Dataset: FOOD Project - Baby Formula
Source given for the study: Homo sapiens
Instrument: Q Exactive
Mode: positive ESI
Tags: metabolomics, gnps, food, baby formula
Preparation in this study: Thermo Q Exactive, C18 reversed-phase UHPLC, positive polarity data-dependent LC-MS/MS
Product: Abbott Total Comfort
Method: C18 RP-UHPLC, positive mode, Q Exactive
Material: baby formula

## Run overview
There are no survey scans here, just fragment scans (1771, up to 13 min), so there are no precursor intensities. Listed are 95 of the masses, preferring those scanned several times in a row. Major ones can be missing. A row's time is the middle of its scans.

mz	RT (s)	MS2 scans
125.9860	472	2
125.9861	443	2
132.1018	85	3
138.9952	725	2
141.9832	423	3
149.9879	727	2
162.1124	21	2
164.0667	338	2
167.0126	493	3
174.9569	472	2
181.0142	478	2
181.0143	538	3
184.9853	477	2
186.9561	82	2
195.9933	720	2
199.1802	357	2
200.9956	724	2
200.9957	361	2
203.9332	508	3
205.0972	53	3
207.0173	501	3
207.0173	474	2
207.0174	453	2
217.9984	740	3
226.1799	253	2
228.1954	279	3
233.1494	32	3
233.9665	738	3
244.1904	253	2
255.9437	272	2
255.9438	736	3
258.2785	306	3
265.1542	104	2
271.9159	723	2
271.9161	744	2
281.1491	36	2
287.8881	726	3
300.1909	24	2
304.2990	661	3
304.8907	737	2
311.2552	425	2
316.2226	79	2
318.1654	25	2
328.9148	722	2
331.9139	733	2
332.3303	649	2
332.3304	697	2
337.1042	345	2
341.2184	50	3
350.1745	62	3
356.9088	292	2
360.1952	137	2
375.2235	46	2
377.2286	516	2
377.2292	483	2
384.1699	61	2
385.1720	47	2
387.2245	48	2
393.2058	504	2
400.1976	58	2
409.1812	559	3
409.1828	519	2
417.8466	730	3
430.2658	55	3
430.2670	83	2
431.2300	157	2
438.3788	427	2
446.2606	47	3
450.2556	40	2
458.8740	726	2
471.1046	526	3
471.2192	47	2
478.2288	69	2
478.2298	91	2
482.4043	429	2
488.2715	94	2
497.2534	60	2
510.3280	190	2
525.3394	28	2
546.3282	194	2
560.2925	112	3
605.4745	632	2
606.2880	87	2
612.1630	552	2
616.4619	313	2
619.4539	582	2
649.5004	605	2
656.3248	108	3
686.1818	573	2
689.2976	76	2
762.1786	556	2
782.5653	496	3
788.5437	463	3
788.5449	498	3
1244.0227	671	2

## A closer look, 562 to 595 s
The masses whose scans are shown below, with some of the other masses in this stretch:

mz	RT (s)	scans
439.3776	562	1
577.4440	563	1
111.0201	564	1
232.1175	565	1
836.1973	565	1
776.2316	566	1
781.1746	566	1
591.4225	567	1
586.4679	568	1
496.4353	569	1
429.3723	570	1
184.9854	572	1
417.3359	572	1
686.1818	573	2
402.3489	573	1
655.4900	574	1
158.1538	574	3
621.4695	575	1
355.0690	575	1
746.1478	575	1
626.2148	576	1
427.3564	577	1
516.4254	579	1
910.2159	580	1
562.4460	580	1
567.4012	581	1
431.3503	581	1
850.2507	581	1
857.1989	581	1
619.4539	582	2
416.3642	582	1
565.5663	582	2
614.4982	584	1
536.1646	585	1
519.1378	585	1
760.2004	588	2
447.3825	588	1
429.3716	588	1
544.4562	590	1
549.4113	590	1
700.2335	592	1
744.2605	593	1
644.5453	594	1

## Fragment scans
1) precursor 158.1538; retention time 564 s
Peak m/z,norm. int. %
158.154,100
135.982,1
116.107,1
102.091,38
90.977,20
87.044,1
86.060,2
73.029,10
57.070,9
Best ion formula, uncertain: C9H20NO+. Confidence 0.66.
Peaks: m/z 158.154 precursor; m/z 102.091 C5H12NO+ (loss of C4H8); m/z 86.060 C4H8NO+ (loss of C5H12); m/z 57.070 C4H9+ (loss of C5H11NO)

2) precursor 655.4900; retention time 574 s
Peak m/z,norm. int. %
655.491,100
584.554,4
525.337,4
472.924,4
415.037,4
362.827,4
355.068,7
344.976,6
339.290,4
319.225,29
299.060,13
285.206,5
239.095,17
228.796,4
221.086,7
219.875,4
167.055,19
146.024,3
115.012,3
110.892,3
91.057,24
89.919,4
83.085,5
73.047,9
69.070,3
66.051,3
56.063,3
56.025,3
Low-mass fragments fit 83.085 C6H11+, 69.070 C5H9+. Formula: undetermined. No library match.

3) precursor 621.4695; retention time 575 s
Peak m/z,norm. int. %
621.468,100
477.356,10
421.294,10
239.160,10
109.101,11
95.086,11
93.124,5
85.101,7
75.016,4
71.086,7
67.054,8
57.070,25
Low-mass fragments fit 109.101 C8H13+, 95.086 C7H11+, 85.101 C6H13+, 71.086 C5H11+, 67.054 C5H7+, 57.070 C4H9+. Formula: undetermined. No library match.

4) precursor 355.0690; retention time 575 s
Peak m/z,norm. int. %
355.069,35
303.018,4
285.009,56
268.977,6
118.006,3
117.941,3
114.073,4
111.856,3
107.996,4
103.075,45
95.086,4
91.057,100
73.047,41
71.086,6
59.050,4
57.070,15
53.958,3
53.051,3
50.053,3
Low-mass fragments fit 103.075 C5H11O2+, 71.086 C5H11+, 57.070 C4H9+. Formula: undetermined. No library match.

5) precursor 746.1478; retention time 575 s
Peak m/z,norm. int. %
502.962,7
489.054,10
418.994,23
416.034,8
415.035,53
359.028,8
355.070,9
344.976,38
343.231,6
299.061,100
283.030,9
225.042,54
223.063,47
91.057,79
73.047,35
Reads as siloxane background ion. Confidence 0.95.

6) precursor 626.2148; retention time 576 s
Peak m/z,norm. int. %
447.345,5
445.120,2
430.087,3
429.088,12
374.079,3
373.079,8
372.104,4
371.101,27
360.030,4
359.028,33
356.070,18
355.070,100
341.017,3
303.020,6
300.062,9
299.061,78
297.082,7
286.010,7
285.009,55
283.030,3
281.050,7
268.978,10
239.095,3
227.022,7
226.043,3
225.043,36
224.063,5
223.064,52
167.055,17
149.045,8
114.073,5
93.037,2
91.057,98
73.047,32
Reads as siloxane background ion. Confidence 0.95.

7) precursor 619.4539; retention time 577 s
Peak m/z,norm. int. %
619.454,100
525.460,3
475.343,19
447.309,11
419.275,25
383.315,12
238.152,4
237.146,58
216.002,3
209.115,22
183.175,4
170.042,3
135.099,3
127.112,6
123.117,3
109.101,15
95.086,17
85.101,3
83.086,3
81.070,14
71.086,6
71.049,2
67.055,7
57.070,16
Best ion formula, uncertain: C35H64NaO7+. Confidence 0.59.
Peaks: m/z 619.454 precursor; m/z 447.309 C25H44NaO5+ (loss of C10H20O2); m/z 383.315 C23H43O4+; m/z 237.146 C12H22NaO3+; m/z 209.115 C10H18NaO3+; m/z 183.175 C12H23O+; m/z 127.112 C8H15O+; m/z 123.117 C9H15+; m/z 109.101 C8H13+; m/z 95.086 C7H11+; m/z 85.101 C6H13+; m/z 83.086 C6H11+; m/z 81.070 C6H9+; m/z 71.086 C5H11+; m/z 71.049 C4H7O+; m/z 67.055 C5H7+; m/z 57.070 C4H9+

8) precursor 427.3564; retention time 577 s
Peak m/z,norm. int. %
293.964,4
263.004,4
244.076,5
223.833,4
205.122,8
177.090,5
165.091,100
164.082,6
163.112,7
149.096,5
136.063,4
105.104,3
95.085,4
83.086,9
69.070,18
Ion C29H47O2+, likely [M+H]+ of C29H46O2; structure open. Confidence 0.81.
Structure candidates for C29H46O2 [M+H]+, most likely first: CC(C)=CCCC(C)=CCCC(C)CCCC1(C)CCc2c(C)c(O)c(C)c(C)c2O1, p=49%; none of these, p=51%
Peaks: m/z 205.122 C13H17O2+; m/z 177.090 C11H13O2+; m/z 165.091 C10H13O2+; m/z 163.112 C11H15O+; m/z 149.096 C10H13O+; m/z 83.086 C6H11+; m/z 69.070 C5H9+

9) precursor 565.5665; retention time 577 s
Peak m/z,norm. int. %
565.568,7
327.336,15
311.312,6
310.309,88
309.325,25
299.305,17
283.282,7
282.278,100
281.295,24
Likely N-[2-(hexadecanoylamino)ethyl]octadecanamide, CCCCCCCCCCCCCCCCCC(=O)NCCNC(=O)CCCCCCCCCCCCCCC or a close isomer (C36H72N2O2, [M+H]+). Confidence 0.73.
Peaks: m/z 565.568 precursor; m/z 327.336 C20H43N2O+; m/z 310.309 C20H40NO+; m/z 309.325 C20H41N2+; m/z 299.305 C18H39N2O+; m/z 282.278 C18H36NO+; m/z 281.295 C18H37N2+

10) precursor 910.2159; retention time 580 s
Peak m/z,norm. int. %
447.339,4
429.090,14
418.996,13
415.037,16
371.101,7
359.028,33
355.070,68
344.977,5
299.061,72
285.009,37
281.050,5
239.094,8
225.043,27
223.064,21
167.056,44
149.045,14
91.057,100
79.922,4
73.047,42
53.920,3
Reads as siloxane background ion. Confidence 0.95.

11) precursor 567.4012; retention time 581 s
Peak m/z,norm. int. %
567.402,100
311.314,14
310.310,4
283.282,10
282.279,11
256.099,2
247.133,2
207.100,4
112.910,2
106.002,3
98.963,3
Composition C34H56NaO5+; not identified further. Another ion of the same compound would help confirm this.

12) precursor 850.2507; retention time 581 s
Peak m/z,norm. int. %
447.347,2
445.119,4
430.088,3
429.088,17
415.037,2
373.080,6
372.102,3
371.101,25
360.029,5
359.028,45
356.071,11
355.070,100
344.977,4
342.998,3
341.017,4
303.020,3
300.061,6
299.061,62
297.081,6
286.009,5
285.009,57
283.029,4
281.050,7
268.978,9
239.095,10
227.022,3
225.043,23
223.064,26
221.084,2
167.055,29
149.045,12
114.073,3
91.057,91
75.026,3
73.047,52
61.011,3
Reads as siloxane background ion. Confidence 0.95.

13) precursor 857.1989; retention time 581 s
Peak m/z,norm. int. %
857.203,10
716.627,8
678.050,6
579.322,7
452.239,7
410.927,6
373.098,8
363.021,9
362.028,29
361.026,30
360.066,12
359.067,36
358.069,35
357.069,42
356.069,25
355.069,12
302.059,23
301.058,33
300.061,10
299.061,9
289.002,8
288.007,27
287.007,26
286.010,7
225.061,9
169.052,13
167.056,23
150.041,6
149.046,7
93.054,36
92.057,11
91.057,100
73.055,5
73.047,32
Low-mass fragments fit 149.046 C6H5N4O+, 93.054 C3H9O3+. Formula: undetermined. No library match.

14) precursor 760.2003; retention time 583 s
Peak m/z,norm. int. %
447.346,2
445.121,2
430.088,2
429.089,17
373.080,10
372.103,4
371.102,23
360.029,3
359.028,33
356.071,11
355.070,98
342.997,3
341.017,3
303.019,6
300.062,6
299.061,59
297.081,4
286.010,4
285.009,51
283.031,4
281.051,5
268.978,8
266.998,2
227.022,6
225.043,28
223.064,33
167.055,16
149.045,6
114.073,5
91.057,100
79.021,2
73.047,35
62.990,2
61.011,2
Reads as siloxane background ion. Confidence 0.95.

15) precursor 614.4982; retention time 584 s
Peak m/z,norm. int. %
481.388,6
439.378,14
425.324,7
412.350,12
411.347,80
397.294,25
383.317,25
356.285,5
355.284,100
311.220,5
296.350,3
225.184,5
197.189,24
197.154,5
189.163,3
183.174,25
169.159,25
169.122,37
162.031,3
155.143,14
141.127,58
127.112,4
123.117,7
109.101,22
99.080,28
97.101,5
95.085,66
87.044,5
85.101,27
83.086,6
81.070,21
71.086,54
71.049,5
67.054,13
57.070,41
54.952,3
Best ion formula, uncertain: C35H68NO7+.
Peaks: m/z 481.388 C29H53O5+ (loss of C6H15NO2); m/z 439.378 C27H51O4+ (loss of C8H17NO3); m/z 425.324 C25H45O5+ (loss of C10H23NO2); m/z 411.347 C25H47O4+; m/z 397.294 C23H41O5+; m/z 355.284 C21H39O4+; m/z 225.184 C14H25O2+; m/z 197.189 C13H25O+; m/z 197.154 C12H21O2+; m/z 183.174 C12H23O+; m/z 169.159 C11H21O+; m/z 169.122 C10H17O2+; m/z 155.143 C10H19O+; m/z 141.127 C9H17O+; m/z 123.117 C9H15+; m/z 109.101 C8H13+; m/z 99.080 C6H11O+; m/z 97.101 C7H13+; m/z 95.085 C7H11+; m/z 87.044 C4H7O2+; m/z 85.101 C6H13+; m/z 83.086 C6H11+; m/z 81.070 C6H9+; m/z 71.086 C5H11+; m/z 71.049 C4H7O+; m/z 67.054 C5H7+; m/z 57.070 C4H9+

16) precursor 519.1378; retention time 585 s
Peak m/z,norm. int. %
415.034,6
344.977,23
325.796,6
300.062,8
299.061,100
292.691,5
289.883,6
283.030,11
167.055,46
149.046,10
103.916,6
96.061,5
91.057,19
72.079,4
Reads as siloxane background ion. Confidence 0.95.

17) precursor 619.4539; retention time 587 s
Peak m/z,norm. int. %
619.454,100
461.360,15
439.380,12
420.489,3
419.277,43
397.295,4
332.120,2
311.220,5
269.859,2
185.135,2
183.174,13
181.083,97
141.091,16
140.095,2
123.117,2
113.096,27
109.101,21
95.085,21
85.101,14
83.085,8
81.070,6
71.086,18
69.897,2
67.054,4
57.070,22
Best ion formula, uncertain: C35H64NaO7+.
Peaks: m/z 619.454 precursor; m/z 461.360 C27H50NaO4+ (loss of C8H14O3); m/z 439.380 C27H51O4+ (loss of C8H13NaO3); m/z 419.277 C23H40NaO5+; m/z 397.295 C23H41O5+; m/z 311.220 C16H32NaO4+; m/z 183.174 C12H23O+; m/z 181.083 C8H14NaO3+; m/z 141.091 C8H13O2+; m/z 113.096 C7H13O+; m/z 109.101 C8H13+; m/z 95.085 C7H11+; m/z 85.101 C6H13+; m/z 83.085 C6H11+; m/z 81.070 C6H9+; m/z 71.086 C5H11+; m/z 67.054 C5H7+; m/z 57.070 C4H9+

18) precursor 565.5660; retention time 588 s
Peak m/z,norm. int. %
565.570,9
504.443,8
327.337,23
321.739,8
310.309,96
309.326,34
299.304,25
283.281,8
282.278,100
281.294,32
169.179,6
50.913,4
Likely N-[2-(hexadecanoylamino)ethyl]octadecanamide, CCCCCCCCCCCCCCCCCC(=O)NCCNC(=O)CCCCCCCCCCCCCCC or a close isomer (C36H72N2O2, [M+H]+). Confidence 0.73.
Peaks: m/z 565.570 precursor; m/z 327.337 C20H43N2O+; m/z 310.309 C20H40NO+; m/z 309.326 C20H41N2+; m/z 282.278 C18H36NO+; m/z 281.294 C18H37N2+

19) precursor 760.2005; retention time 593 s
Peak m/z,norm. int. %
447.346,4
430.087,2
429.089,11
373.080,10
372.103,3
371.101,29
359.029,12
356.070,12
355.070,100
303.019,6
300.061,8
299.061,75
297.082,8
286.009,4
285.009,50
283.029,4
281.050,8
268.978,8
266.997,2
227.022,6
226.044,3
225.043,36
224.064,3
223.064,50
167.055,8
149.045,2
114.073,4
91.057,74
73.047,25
Reads as siloxane background ion. Confidence 0.95.

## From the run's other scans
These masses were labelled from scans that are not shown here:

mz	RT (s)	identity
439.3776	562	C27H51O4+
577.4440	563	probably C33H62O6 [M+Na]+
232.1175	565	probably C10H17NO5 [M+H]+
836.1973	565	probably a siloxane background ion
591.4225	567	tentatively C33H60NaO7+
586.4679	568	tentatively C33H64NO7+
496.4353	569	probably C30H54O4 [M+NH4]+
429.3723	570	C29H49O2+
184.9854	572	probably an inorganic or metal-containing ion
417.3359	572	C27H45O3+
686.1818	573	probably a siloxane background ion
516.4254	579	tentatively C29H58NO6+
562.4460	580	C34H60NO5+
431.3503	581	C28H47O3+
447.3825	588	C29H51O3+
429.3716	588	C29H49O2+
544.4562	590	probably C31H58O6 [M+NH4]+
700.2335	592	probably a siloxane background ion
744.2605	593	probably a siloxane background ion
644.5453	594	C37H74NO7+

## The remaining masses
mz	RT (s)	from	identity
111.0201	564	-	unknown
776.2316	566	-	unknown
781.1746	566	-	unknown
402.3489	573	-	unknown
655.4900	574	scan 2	unknown
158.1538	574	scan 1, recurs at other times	tentatively C9H20NO+ (perhaps background, or a peak's tail)
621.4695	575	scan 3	unknown
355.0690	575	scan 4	unknown
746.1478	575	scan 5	probably a siloxane background ion
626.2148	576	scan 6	probably a siloxane background ion
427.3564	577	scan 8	probably C29H46O2 [M+H]+
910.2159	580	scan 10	probably a siloxane background ion
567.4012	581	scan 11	probably C34H56NaO5+
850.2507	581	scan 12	probably a siloxane background ion
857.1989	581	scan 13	unknown
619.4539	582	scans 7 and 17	tentatively C35H64NaO7+
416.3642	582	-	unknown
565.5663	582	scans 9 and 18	likely N-[2-(hexadecanoylamino)ethyl]octadecanamide or an isomer, C36H72N2O2 [M+H]+, usually a lab contaminant
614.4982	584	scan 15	tentatively C35H68NO7+
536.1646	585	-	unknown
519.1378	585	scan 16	probably a siloxane background ion
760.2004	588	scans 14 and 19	probably a siloxane background ion
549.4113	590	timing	probably [M+Na]+ of the molecule that gives 544.4562 (C31H58O6)

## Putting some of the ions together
- At 590 s, 2 masses probably come from one molecule, C31H58O6: 544.4562 [M+NH4]+ and 549.4113 [M+Na]+.